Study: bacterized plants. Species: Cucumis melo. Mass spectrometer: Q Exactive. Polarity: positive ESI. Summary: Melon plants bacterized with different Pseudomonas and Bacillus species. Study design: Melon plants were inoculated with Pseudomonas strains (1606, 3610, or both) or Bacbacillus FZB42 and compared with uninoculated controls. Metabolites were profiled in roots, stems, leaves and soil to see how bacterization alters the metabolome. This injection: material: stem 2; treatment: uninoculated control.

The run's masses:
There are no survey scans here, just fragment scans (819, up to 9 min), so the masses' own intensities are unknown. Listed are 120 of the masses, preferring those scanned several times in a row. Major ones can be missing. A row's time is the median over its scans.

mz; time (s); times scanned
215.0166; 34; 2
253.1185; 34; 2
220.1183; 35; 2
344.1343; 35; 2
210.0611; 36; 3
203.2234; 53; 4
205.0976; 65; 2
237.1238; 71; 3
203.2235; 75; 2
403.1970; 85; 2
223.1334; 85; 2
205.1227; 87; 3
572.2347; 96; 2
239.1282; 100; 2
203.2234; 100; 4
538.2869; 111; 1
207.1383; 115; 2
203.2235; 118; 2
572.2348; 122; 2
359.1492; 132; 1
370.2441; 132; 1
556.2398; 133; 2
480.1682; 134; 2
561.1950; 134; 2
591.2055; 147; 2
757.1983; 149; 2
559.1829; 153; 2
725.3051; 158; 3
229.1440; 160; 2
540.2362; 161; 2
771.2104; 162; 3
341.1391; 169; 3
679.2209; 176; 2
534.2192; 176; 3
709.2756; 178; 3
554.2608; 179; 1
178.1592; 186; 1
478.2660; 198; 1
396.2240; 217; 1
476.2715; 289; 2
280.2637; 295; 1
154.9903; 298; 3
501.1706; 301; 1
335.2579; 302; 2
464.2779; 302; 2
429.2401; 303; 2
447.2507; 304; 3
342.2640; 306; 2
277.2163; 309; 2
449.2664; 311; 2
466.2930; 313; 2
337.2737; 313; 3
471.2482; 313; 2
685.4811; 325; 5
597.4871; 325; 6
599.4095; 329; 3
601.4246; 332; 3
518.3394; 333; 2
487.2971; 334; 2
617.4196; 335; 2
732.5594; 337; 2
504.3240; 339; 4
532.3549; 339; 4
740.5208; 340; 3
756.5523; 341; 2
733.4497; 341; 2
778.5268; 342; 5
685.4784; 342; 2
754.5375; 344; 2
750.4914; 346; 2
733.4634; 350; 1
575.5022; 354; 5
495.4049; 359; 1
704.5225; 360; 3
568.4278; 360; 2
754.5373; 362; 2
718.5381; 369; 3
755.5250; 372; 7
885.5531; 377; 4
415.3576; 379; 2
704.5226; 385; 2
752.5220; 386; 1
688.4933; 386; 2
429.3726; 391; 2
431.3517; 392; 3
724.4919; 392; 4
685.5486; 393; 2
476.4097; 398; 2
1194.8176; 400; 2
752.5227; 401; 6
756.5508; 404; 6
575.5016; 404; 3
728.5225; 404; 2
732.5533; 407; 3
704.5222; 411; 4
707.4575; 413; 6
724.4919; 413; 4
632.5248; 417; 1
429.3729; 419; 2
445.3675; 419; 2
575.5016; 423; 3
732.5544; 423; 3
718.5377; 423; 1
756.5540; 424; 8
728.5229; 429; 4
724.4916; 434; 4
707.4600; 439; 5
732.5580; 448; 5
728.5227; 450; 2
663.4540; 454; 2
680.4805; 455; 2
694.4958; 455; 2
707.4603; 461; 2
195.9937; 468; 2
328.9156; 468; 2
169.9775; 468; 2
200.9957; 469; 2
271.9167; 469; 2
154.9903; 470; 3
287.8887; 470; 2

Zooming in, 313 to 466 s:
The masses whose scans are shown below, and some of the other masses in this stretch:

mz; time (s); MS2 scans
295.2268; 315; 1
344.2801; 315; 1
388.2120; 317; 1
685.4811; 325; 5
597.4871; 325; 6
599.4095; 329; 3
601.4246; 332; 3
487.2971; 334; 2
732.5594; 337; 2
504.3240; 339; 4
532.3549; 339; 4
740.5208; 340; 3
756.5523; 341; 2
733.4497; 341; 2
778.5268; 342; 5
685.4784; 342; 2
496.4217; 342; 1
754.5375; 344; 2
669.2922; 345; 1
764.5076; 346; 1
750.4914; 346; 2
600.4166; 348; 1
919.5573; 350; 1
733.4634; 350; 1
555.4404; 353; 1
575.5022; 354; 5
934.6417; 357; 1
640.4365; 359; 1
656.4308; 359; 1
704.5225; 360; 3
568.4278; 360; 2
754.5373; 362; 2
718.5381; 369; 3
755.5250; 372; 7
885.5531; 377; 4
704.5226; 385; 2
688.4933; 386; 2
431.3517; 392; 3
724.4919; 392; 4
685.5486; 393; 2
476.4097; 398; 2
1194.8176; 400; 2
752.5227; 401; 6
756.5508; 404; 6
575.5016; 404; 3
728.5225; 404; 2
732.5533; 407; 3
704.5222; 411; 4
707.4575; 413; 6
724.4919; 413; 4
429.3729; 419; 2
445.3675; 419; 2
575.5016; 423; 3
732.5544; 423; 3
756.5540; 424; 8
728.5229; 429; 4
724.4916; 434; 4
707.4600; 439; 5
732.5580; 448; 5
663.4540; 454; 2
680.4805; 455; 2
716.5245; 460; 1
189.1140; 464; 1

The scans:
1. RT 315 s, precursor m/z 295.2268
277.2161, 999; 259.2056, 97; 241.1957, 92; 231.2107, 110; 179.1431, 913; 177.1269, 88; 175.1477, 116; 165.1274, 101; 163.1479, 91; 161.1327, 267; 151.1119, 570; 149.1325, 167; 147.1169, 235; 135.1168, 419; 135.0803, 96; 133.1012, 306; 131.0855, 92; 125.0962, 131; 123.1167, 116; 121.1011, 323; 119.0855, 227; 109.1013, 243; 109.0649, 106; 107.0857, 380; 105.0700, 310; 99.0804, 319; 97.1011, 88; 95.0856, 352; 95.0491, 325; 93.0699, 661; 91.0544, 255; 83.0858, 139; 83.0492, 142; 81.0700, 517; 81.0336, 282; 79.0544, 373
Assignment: Ion C18H31O3+, likely [M+H]+ of C18H30O3; structure open. (p = 0.97). Likely class: Fatty Acyls.
Peak assignments:
277.2161 C18H29O2+ loss of H2O
259.2056 C18H27O+ loss of 2 H2O
241.1957 C18H25+ loss of 3 H2O
231.2107 C17H27+ loss of CH2O2 + H2O
179.1431 C12H19O+
177.1269 C12H17O+
175.1477 C13H19+
165.1274 C11H17O+
163.1479 C12H19+
161.1327 C12H17+
151.1119 C10H15O+
149.1325 C11H17+
147.1169 C11H15+
135.1168 C10H15+
135.0803 C9H11O+
133.1012 C10H13+
131.0855 C10H11+
125.0962 C8H13O+
123.1167 C9H15+
121.1011 C9H13+
119.0855 C9H11+
109.1013 C8H13+
109.0649 C7H9O+
107.0857 C8H11+
105.0700 C8H9+
99.0804 C6H11O+
97.1011 C7H13+
95.0856 C7H11+
95.0491 C6H7O+
93.0699 C7H9+
91.0544 C7H7+
83.0858 C6H11+
83.0492 C5H7O+
81.0700 C6H9+
81.0336 C5H5O+
79.0544 C6H7+

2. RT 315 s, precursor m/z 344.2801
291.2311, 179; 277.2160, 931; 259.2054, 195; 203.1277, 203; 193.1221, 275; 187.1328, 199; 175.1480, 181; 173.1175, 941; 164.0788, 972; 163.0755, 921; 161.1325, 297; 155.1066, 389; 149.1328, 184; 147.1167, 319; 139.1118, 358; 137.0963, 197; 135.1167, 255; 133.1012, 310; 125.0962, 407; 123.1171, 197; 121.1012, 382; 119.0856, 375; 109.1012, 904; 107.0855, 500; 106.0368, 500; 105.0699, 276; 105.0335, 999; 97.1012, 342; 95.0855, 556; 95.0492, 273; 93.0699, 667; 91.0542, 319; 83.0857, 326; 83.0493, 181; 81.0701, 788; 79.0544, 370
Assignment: Ion C19H38NO4+, likely [M+NH4]+ of C19H34O4; structure open. This scan alone may not settle the call. (p = 0.85).
Peak assignments:
291.2311 C19H31O2+ loss of 2 H2O + NH3
277.2160 C18H29O2+
259.2054 C18H27O+
203.1277 C10H19O4+
187.1328 C10H19O3+
175.1480 C13H19+
173.1175 C9H17O3+
163.0755 C10H11O2+
161.1325 C12H17+
155.1066 C9H15O2+
149.1328 C11H17+
147.1167 C11H15+
139.1118 C9H15O+
137.0963 C9H13O+
135.1167 C10H15+
133.1012 C10H13+
125.0962 C8H13O+
123.1171 C9H15+
121.1012 C9H13+
119.0856 C9H11+
109.1012 C8H13+
107.0855 C8H11+
105.0699 C8H9+
105.0335 C7H5O+
97.1012 C7H13+
95.0855 C7H11+
95.0492 C6H7O+
93.0699 C7H9+
91.0542 C7H7+
83.0857 C6H11+
83.0493 C5H7O+
81.0701 C6H9+
79.0544 C6H7+

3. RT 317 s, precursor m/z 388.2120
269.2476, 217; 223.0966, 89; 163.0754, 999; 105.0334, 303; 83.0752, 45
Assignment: Ion formula probably C22H30NO5+. (p = 0.74).
Peak assignments:
223.0966 C12H15O4+
163.0754 C10H11O2+
105.0334 C7H5O+

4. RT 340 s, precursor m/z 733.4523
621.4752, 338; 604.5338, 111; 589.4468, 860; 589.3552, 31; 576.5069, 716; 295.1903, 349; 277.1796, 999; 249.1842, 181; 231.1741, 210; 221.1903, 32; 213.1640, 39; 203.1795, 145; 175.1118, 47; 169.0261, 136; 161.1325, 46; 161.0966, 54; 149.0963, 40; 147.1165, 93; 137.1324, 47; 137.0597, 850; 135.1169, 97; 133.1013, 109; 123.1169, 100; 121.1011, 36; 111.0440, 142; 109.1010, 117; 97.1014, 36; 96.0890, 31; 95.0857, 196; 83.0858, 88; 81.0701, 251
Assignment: Small ions: 147.1165 C11H15+, 135.1169 C10H15+, 133.1013 C10H13+, 123.1169 C9H15+, 109.1010 C8H13+, 95.0857 C7H11+, 83.0858 C6H11+, 81.0701 C6H9+.

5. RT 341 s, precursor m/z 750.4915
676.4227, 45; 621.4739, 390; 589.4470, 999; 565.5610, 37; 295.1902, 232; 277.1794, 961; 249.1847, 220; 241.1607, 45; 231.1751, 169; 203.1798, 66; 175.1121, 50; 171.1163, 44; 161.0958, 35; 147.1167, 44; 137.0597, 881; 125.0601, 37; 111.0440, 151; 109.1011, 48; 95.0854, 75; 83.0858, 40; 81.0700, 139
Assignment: Small ions: 95.0854 C7H11+, 81.0700 C6H9+.

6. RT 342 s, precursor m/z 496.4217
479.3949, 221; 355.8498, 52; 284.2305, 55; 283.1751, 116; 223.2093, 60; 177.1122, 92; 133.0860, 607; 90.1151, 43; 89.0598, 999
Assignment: Ion C26H58NO7+, likely [M+NH4]+ of C26H54O7; structure open. (p = 0.88).
Peak assignments:
479.3949 C26H55O7+ loss of NH3
283.1751 C12H27O7+

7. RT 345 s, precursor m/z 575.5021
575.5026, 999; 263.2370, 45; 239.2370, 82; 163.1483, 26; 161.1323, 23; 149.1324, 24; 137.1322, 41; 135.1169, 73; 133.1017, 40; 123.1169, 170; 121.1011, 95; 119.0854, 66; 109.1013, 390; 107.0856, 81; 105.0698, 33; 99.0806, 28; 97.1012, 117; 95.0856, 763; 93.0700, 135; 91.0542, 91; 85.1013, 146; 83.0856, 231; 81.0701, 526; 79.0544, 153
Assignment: Candidate ion formulas, none certain: C37H67O4+ 0.55. Assuming C37H67O4+: peaks explained: 263.2370 C18H31O+, 239.2370 C16H31O+, 137.1322 C10H17+, 135.1169 C10H15+, 133.1017 C10H13+, 123.1169 C9H15+, 121.1011 C9H13+, 119.0854 C9H11+, 109.1013 C8H13+, 107.0856 C8H11+, 105.0698 C8H9+, 97.1012 C7H13+, 95.0856 C7H11+, 93.0700 C7H9+, 91.0542 C7H7+, 85.1013 C6H13+, 83.0856 C6H11+, 81.0701 C6H9+, 79.0544 C6H7+.

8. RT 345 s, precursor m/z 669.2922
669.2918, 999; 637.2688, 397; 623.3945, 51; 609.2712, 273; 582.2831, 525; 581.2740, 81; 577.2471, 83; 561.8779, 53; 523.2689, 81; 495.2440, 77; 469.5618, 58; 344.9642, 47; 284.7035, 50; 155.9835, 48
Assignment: Ion C37H41N4O8+, likely [M+H]+ of C37H40N4O8; structure open. (p = 0.89). Likely class: Tetrapyrroles and derivatives. This scan alone may not settle the call.
Peak assignments:
669.2918 C37H41N4O8+ precursor
637.2688 C36H37N4O7+ loss of CH4O
609.2712 C35H37N4O6+ loss of C2H4O2
577.2471 C34H33N4O5+ loss of C3H8O3

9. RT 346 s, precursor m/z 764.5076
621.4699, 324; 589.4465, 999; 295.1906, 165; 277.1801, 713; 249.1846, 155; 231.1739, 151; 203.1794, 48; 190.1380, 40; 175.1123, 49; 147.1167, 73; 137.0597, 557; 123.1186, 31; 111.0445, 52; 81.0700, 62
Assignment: Small ions: 147.1167 C11H15+, 111.0445 C6H7O2+, 81.0700 C6H9+.

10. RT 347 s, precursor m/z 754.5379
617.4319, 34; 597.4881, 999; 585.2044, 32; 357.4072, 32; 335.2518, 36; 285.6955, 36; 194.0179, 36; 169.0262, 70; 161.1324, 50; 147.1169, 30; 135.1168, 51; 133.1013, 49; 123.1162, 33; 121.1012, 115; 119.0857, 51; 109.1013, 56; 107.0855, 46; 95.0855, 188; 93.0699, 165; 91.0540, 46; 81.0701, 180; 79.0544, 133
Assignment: Likely the lipid PA 39:5 (C42H73O8P, [M+NH4]+). (p = 0.81).
Peak assignments:
169.0262 C4H10O5P+
161.1324 C12H17+
135.1168 C10H15+
133.1013 C10H13+
121.1012 C9H13+
119.0857 C9H11+
109.1013 C8H13+
107.0855 C8H11+
95.0855 C7H11+
93.0699 C7H9+
91.0540 C7H7+
81.0701 C6H9+
79.0544 C6H7+

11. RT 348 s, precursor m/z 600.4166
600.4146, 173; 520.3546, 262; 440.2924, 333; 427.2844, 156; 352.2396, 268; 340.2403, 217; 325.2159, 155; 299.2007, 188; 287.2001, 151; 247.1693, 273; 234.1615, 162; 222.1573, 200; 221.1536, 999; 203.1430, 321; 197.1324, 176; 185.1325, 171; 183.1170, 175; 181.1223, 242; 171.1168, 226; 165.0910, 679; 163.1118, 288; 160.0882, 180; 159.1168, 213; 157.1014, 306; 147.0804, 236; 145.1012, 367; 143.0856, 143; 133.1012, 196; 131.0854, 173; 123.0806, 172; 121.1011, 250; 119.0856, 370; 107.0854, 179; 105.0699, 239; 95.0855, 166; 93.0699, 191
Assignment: Ion formula probably C40H55O4+. What was isolated is the M+1 isotope of that ion. (p = 0.80)

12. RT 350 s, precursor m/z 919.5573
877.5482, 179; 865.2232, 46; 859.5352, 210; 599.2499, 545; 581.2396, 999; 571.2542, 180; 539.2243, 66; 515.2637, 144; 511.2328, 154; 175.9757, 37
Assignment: Ion formula probably C55H75N4O8+. (p = 0.63).
Peak assignments:
877.5482 C53H73N4O7+ loss of C2H2O
859.5352 C53H71N4O6+ loss of C2H4O2
599.2499 C33H35N4O7+
581.2396 C33H33N4O6+
571.2542 C32H35N4O6+

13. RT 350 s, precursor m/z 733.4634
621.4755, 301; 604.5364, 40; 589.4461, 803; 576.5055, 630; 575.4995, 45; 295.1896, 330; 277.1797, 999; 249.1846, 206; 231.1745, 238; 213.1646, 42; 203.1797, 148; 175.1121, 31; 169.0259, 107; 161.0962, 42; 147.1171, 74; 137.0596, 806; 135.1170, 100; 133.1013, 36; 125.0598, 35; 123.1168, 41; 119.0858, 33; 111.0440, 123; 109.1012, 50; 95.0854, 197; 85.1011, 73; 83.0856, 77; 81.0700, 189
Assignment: Candidate ion formulas, none certain: C38H70O11P+ 0.09. Small ions: 147.1171 C11H15+, 135.1170 C10H15+, 95.0854 C7H11+, 85.1011 C6H13+, 83.0856 C6H11+, 81.0700 C6H9+.

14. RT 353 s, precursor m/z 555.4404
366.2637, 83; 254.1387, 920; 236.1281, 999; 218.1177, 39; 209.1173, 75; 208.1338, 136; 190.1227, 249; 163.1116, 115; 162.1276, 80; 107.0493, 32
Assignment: Ion formula probably C31H59N2O6+. (p = 0.57).
Peak assignments:
366.2637 C21H36NO4+
254.1387 C13H20NO4+
236.1281 C13H18NO3+
209.1173 C12H17O3+
208.1338 C12H18NO2+
190.1227 C12H16NO+
163.1116 C11H15O+
162.1276 C11H16N+

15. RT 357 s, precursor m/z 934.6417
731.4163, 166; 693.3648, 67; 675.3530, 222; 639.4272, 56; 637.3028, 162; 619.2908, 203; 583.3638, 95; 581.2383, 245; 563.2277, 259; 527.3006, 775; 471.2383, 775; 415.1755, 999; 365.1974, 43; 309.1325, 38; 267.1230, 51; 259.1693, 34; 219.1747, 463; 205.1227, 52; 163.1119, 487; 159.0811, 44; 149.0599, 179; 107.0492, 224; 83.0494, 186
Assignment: Likely CC(C)(C)c1cc(CCC(=O)OCC(CO)(COC(=O)CCc2cc(C(C)(C)C)c(O)c(C(C)(C)C)c2)COC(=O)CCc2cc(C(C)(C)C)c(O)c(C(C)(C)C)c2)cc(C(C)(C)C)c1O (C56H84O10, [M+NH4]+). (p = 0.75).
Peak assignments:
693.3648 C40H53O10+
639.4272 C39H59O7+
637.3028 C36H45O10+
583.3638 C35H51O7+
581.2383 C32H37O10+
527.3006 C31H43O7+
471.2383 C27H35O7+
415.1755 C23H27O7+
365.1974 C20H29O6+
267.1230 C14H19O5+
219.1747 C15H23O+ (piece *Cc1cc(C(C)(C)C)c(O)c(C(C)(C)C)c1)
205.1227 C13H17O2+
163.1119 C11H15O+
159.0811 C11H11O+
149.0599 C9H9O2+
107.0492 C7H7O+ hydroxybenzyl
83.0494 C5H7O+
Ranked candidates for C56H84O10 [M+NH4]+:
CC(C)(C)c1cc(CCC(=O)OCC(CO)(COC(=O)CCc2cc(C(C)(C)C)c(O)c(C(C)(C)C)c2)COC(=O)CCc2cc(C(C)(C)C)c(O)c(C(C)(C)C)c2)cc(C(C)(C)C)c1O (0.75)
none of these (0.25)

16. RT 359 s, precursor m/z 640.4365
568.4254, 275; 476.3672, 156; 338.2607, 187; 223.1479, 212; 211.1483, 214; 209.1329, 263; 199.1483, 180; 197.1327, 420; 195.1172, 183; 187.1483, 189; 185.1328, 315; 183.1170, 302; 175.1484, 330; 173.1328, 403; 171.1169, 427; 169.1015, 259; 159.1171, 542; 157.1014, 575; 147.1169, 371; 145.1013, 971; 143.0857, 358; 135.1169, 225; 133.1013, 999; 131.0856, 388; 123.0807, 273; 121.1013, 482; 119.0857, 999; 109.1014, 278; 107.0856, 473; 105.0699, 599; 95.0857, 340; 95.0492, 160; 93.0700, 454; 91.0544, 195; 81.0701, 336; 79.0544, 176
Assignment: Ion formula probably C42H58NO4+. (p = 0.72).
Peak assignments:
568.4254 C40H56O2+•
476.3672 C33H48O2+•
338.2607 C24H34O+•
223.1479 C17H19+
211.1483 C16H19+
209.1329 C16H17+
199.1483 C15H19+
197.1327 C15H17+
195.1172 C15H15+
187.1483 C14H19+
185.1328 C14H17+
183.1170 C14H15+
175.1484 C13H19+
173.1328 C13H17+
171.1169 C13H15+
169.1015 C13H13+
159.1171 C12H15+
157.1014 C12H13+
147.1169 C11H15+
145.1013 C11H13+
143.0857 C11H11+
135.1169 C10H15+
133.1013 C10H13+
131.0856 C10H11+
123.0807 C8H11O+
121.1013 C9H13+
119.0857 C9H11+
109.1014 C8H13+
107.0856 C8H11+
105.0699 C8H9+
95.0857 C7H11+
95.0492 C6H7O+
93.0700 C7H9+
91.0544 C7H7+
81.0701 C6H9+
79.0544 C6H7+

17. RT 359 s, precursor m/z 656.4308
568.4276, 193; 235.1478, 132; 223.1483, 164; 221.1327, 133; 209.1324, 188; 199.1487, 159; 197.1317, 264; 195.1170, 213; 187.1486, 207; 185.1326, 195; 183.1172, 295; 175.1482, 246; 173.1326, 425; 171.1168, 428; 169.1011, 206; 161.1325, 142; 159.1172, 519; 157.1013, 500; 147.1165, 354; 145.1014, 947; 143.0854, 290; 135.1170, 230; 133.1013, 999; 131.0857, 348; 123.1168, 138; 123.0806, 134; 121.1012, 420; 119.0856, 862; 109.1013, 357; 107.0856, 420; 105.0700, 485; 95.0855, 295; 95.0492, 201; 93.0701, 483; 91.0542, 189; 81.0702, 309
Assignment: Candidate ion formulas, none certain: C42H58NO5+ 0.34. Small ions: 173.1326 C13H17+, 171.1168 C13H15+, 169.1011 C13H13+, 161.1325 C12H17+, 159.1172 C12H15+, 157.1013 C12H13+, 147.1165 C11H15+, 145.1014 C11H13+, 143.0854 C11H11+, 135.1170 C10H15+, 133.1013 C10H13+, 131.0857 C10H11+, 123.1168 C9H15+, 123.0806 C8H11O+, 121.1012 C9H13+, 119.0856 C9H11+, 109.1013 C8H13+, 107.0856 C8H11+, 105.0700 C8H9+, 95.0855 C7H11+, 93.0701 C7H9+, 91.0542 C7H7+, 81.0702 C6H9+. Often a marker: 91.0542 (benzyl or tropylium); isomers are possible.

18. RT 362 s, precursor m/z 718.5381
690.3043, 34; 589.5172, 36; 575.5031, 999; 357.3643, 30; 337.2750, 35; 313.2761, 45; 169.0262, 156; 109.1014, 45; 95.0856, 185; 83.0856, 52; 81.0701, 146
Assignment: [M+NH4]+ of C39H73O8P; a weak lead is 1-palmitoyl-2-linoleoyl-glycero-3-phosphoethanol, CCCCCC=CCC=CCCCCCCCC(=O)OC(COC(=O)CCCCCCCCCCCCCCC)COP(=O)(O)OCC or something close to it. (p = 0.65). Likely class: Glycerophospholipids.
Peak assignments:
575.5031 C37H67O4+
169.0262 C4H10O5P+
109.1014 C8H13+
95.0856 C7H11+
83.0856 C6H11+
81.0701 C6H9+

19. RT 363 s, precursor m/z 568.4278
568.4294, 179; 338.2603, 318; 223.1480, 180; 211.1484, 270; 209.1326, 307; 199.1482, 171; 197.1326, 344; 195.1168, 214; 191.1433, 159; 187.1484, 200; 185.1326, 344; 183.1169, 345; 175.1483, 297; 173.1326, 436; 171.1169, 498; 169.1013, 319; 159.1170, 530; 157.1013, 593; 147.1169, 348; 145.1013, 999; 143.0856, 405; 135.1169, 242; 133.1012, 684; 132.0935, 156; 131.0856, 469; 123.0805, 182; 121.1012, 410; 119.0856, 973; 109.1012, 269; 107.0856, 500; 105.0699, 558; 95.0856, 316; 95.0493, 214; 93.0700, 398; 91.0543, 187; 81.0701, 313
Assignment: Candidate ion formulas, none certain: C36H59NO2P+ 0.11. Small ions: 173.1326 C13H17+, 171.1169 C13H15+, 169.1013 C13H13+, 159.1170 C12H15+, 157.1013 C12H13+, 147.1169 C11H15+, 145.1013 C11H13+, 143.0856 C11H11+, 135.1169 C10H15+, 133.1012 C10H13+, 131.0856 C10H11+, 121.1012 C9H13+, 119.0856 C9H11+, 109.1012 C8H13+, 107.0856 C8H11+, 105.0699 C8H9+, 95.0856 C7H11+, 95.0493 C6H7O+, 93.0700 C7H9+, 91.0543 C7H7+, 81.0701 C6H9+. Often a marker: 91.0543 (benzyl or tropylium); isomers are possible.

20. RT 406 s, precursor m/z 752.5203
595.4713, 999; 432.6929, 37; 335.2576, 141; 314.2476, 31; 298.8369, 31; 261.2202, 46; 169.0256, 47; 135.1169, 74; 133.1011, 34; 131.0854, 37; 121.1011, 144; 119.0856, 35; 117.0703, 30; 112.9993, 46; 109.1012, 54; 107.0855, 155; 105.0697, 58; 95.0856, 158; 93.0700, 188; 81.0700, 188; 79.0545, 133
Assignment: [M+NH4]+ of C42H71O8P; a weak lead is CCC=CCC=CCC=CCC=CCCCCC(=O)OC(COC(=O)CCCCCCCC=CCC=CCCCCCC)COP(=O)(O)OCC or something close to it. (p = 0.52).
Peak assignments:
335.2576 C21H35O3+
261.2202 C18H29O+
169.0256 C4H10O5P+
135.1169 C10H15+
121.1011 C9H13+
112.9993 CH6O4P+
109.1012 C8H13+
107.0855 C8H11+
105.0697 C8H9+
95.0856 C7H11+
93.0700 C7H9+
81.0700 C6H9+
79.0545 C6H7+

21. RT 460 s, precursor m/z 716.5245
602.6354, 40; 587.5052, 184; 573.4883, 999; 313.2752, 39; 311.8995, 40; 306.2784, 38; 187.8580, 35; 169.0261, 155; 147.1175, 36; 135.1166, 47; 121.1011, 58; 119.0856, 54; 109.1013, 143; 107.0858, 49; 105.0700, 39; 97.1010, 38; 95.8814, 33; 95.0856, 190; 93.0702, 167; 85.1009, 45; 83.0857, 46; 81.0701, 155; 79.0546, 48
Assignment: Ion C39H75NO8P+, likely [M+NH4]+ of C39H71O8P; structure open. (p = 0.97). Likely class: Glycerophospholipids.
Peak assignments:
587.5052 C38H67O4+
573.4883 C37H65O4+
169.0261 C4H10O5P+
135.1166 C10H15+
121.1011 C9H13+
119.0856 C9H11+
109.1013 C8H13+
107.0858 C8H11+
95.0856 C7H11+
93.0702 C7H9+
85.1009 C6H13+
83.0857 C6H11+
81.0701 C6H9+
79.0546 C6H7+

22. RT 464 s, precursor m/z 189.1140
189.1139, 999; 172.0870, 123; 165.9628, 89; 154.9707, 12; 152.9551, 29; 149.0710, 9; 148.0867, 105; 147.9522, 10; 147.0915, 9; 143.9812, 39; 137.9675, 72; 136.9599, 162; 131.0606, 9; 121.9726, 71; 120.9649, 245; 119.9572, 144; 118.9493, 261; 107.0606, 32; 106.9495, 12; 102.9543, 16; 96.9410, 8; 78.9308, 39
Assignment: Reads as inorganic or metal-containing ion. (p = 0.80)

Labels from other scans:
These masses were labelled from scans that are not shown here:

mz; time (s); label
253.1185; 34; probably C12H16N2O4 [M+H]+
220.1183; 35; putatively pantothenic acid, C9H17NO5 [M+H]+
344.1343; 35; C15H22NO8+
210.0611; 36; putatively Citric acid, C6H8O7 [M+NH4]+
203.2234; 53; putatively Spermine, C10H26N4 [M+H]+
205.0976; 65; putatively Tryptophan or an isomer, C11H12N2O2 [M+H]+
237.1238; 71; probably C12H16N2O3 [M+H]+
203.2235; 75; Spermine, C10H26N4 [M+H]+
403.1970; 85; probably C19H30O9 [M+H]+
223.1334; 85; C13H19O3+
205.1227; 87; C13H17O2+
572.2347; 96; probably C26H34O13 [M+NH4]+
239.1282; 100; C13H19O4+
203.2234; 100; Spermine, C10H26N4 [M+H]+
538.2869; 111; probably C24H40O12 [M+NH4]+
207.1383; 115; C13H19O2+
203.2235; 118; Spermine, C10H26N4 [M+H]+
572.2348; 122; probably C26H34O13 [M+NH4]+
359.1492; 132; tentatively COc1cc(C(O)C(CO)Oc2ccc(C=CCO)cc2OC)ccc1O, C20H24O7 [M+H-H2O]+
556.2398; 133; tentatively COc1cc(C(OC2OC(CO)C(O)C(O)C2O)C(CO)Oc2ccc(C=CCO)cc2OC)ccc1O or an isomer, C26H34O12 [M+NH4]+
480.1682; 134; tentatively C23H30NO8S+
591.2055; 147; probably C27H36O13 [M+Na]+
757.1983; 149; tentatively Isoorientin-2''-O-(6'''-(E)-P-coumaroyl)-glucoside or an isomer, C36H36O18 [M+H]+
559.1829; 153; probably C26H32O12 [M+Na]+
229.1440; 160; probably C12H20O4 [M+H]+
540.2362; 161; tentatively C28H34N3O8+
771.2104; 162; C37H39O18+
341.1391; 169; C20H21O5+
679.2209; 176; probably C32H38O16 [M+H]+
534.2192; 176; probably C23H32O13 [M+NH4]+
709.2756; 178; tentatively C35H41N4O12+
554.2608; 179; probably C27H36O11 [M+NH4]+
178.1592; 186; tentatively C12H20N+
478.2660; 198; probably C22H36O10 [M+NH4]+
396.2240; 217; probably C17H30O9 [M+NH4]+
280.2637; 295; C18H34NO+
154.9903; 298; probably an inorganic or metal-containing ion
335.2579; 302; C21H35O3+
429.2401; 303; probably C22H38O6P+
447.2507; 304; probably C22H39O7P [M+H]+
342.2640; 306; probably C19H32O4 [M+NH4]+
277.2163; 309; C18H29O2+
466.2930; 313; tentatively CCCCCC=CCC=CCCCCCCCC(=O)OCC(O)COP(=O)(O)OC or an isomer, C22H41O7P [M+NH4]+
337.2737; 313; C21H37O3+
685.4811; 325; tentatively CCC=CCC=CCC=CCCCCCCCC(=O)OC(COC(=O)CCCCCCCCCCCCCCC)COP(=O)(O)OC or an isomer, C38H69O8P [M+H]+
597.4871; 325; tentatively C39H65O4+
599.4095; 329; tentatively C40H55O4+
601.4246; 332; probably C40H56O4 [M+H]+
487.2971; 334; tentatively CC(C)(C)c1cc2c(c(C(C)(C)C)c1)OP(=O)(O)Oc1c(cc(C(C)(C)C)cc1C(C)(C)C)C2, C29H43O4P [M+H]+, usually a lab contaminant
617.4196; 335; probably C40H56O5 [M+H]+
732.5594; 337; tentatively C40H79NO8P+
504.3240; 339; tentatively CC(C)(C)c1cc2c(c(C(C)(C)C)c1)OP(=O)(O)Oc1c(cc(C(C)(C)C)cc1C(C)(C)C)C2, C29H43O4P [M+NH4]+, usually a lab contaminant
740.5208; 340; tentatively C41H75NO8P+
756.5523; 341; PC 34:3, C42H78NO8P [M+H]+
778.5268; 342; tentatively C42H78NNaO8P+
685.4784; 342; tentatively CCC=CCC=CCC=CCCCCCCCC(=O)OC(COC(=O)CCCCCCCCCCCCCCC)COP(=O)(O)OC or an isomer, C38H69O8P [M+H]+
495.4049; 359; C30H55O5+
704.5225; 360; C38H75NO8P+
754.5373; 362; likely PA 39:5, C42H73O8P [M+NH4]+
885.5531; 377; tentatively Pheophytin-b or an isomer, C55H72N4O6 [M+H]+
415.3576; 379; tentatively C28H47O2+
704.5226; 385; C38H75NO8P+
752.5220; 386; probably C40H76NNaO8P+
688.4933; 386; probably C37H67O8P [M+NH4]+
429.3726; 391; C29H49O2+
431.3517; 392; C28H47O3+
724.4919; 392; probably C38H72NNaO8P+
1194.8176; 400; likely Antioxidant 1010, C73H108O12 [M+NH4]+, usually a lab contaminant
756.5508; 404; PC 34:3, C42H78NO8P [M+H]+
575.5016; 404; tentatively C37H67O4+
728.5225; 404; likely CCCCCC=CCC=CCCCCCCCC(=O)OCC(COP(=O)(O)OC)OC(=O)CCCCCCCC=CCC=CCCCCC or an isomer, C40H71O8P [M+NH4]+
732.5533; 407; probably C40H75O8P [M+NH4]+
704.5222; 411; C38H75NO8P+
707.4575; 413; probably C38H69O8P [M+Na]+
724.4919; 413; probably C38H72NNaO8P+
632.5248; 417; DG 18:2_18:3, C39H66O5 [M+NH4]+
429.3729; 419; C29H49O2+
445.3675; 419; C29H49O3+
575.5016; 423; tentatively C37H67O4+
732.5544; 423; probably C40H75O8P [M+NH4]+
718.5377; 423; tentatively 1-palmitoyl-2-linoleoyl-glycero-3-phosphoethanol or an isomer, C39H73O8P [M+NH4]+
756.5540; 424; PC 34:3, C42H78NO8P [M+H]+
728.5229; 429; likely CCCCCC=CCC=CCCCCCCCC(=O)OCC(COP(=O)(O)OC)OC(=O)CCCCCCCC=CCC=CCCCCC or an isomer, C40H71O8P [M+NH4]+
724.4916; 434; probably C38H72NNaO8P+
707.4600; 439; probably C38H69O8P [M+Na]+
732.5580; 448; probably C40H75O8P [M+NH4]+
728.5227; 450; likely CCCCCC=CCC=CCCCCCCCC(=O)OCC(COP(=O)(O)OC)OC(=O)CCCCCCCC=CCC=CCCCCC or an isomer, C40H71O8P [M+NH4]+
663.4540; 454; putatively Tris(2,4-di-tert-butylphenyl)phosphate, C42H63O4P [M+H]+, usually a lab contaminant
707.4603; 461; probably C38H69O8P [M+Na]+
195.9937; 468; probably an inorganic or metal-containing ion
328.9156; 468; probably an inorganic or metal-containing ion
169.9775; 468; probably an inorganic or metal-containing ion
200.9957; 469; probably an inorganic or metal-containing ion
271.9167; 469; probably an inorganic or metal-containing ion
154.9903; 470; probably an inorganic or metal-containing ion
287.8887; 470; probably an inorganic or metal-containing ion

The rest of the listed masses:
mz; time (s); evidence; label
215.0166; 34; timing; probably [M+Na]+ of the molecule that gives 210.0611 (putatively Citric acid)
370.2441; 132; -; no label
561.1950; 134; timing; probably [M+Na]+ of the molecule that gives 556.2398 (C26H34O12)
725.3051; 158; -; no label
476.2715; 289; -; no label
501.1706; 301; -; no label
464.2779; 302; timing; probably [M+NH4]+ of the molecule that gives 447.2507 (C22H39O7P)
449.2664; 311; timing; probably [M+H]+ of the molecule that gives 466.2930 (tentatively CCCCCC=CCC=CCCCCCCCC(=O)OCC(O)COP(=O)(O)OC or an isomer)
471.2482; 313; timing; probably [M+Na]+ of the molecule that gives 466.2930 (tentatively CCCCCC=CCC=CCCCCCCCC(=O)OCC(O)COP(=O)(O)OC or an isomer)
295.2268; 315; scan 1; probably C18H30O3 [M+H]+
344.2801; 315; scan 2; probably C19H34O4 [M+NH4]+
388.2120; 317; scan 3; tentatively C22H30NO5+
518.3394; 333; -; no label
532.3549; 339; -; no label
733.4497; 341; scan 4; no label
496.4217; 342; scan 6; probably C26H54O7 [M+NH4]+
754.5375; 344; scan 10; likely PA 39:5, C42H73O8P [M+NH4]+
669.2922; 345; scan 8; probably C37H40N4O8 [M+H]+
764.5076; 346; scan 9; no label
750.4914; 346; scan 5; no label
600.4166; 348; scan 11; perhaps an isotope peak of C40H55O4+
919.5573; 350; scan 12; tentatively C55H75N4O8+
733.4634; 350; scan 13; no label
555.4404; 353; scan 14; tentatively C31H59N2O6+
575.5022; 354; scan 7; no label
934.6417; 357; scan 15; likely CC(C)(C)c1cc(CCC(=O)OCC(CO)(COC(=O)CCc2cc(C(C)(C)C)c(O)c(C(C)(C)C)c2)COC(=O)CCc2cc(C(C)(C)C)c(O)c(C(C)(C)C)c2)cc(C(C)(C)C)c1O, C56H84O10 [M+NH4]+, usually a lab contaminant
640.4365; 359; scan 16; tentatively C42H58NO4+
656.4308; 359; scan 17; no label
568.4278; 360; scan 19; no label
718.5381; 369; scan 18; tentatively 1-palmitoyl-2-linoleoyl-glycero-3-phosphoethanol or an isomer, C39H73O8P [M+NH4]+
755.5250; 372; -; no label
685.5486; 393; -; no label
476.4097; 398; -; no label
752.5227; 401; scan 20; tentatively CCC=CCC=CCC=CCC=CCCCCC(=O)OC(COC(=O)CCCCCCCC=CCC=CCCCCCC)COP(=O)(O)OCC or an isomer, C42H71O8P [M+NH4]+
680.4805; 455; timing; probably [M+NH4]+ of the molecule that gives 663.4540 (putatively Tris(2,4-di-tert-butylphenyl)phosphate), usually a lab contaminant
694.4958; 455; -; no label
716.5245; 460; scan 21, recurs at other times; probably C39H71O8P [M+NH4]+ (perhaps background, or a peak's tail)
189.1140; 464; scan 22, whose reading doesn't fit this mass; no label

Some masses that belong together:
- At 36 s, 2 masses probably come from one molecule, putatively Citric acid (C6H8O7): 210.0611 [M+NH4]+ and 215.0166 [M+Na]+.
- At 133 s, 2 masses probably come from one molecule, tentatively COc1cc(C(OC2OC(CO)C(O)C(O)C2O)C(CO)Oc2ccc(C=CCO)cc2OC)ccc1O or an isomer (C26H34O12): 556.2398 [M+NH4]+ and 561.1950 [M+Na]+.
- At 304 s, 2 masses probably come from one molecule, C22H39O7P: 447.2507 [M+H]+ and 464.2779 [M+NH4]+.
- At 313 s, 3 masses probably come from one molecule, tentatively CCCCCC=CCC=CCCCCCCCC(=O)OCC(O)COP(=O)(O)OC or an isomer (C22H41O7P): 466.2930 [M+NH4]+, 449.2664 [M+H]+ and 471.2482 [M+Na]+.
- At 454 s, 2 masses probably come from one molecule, putatively Tris(2,4-di-tert-butylphenyl)phosphate (C42H63O4P), usually a lab contaminant: 663.4540 [M+H]+ and 680.4805 [M+NH4]+.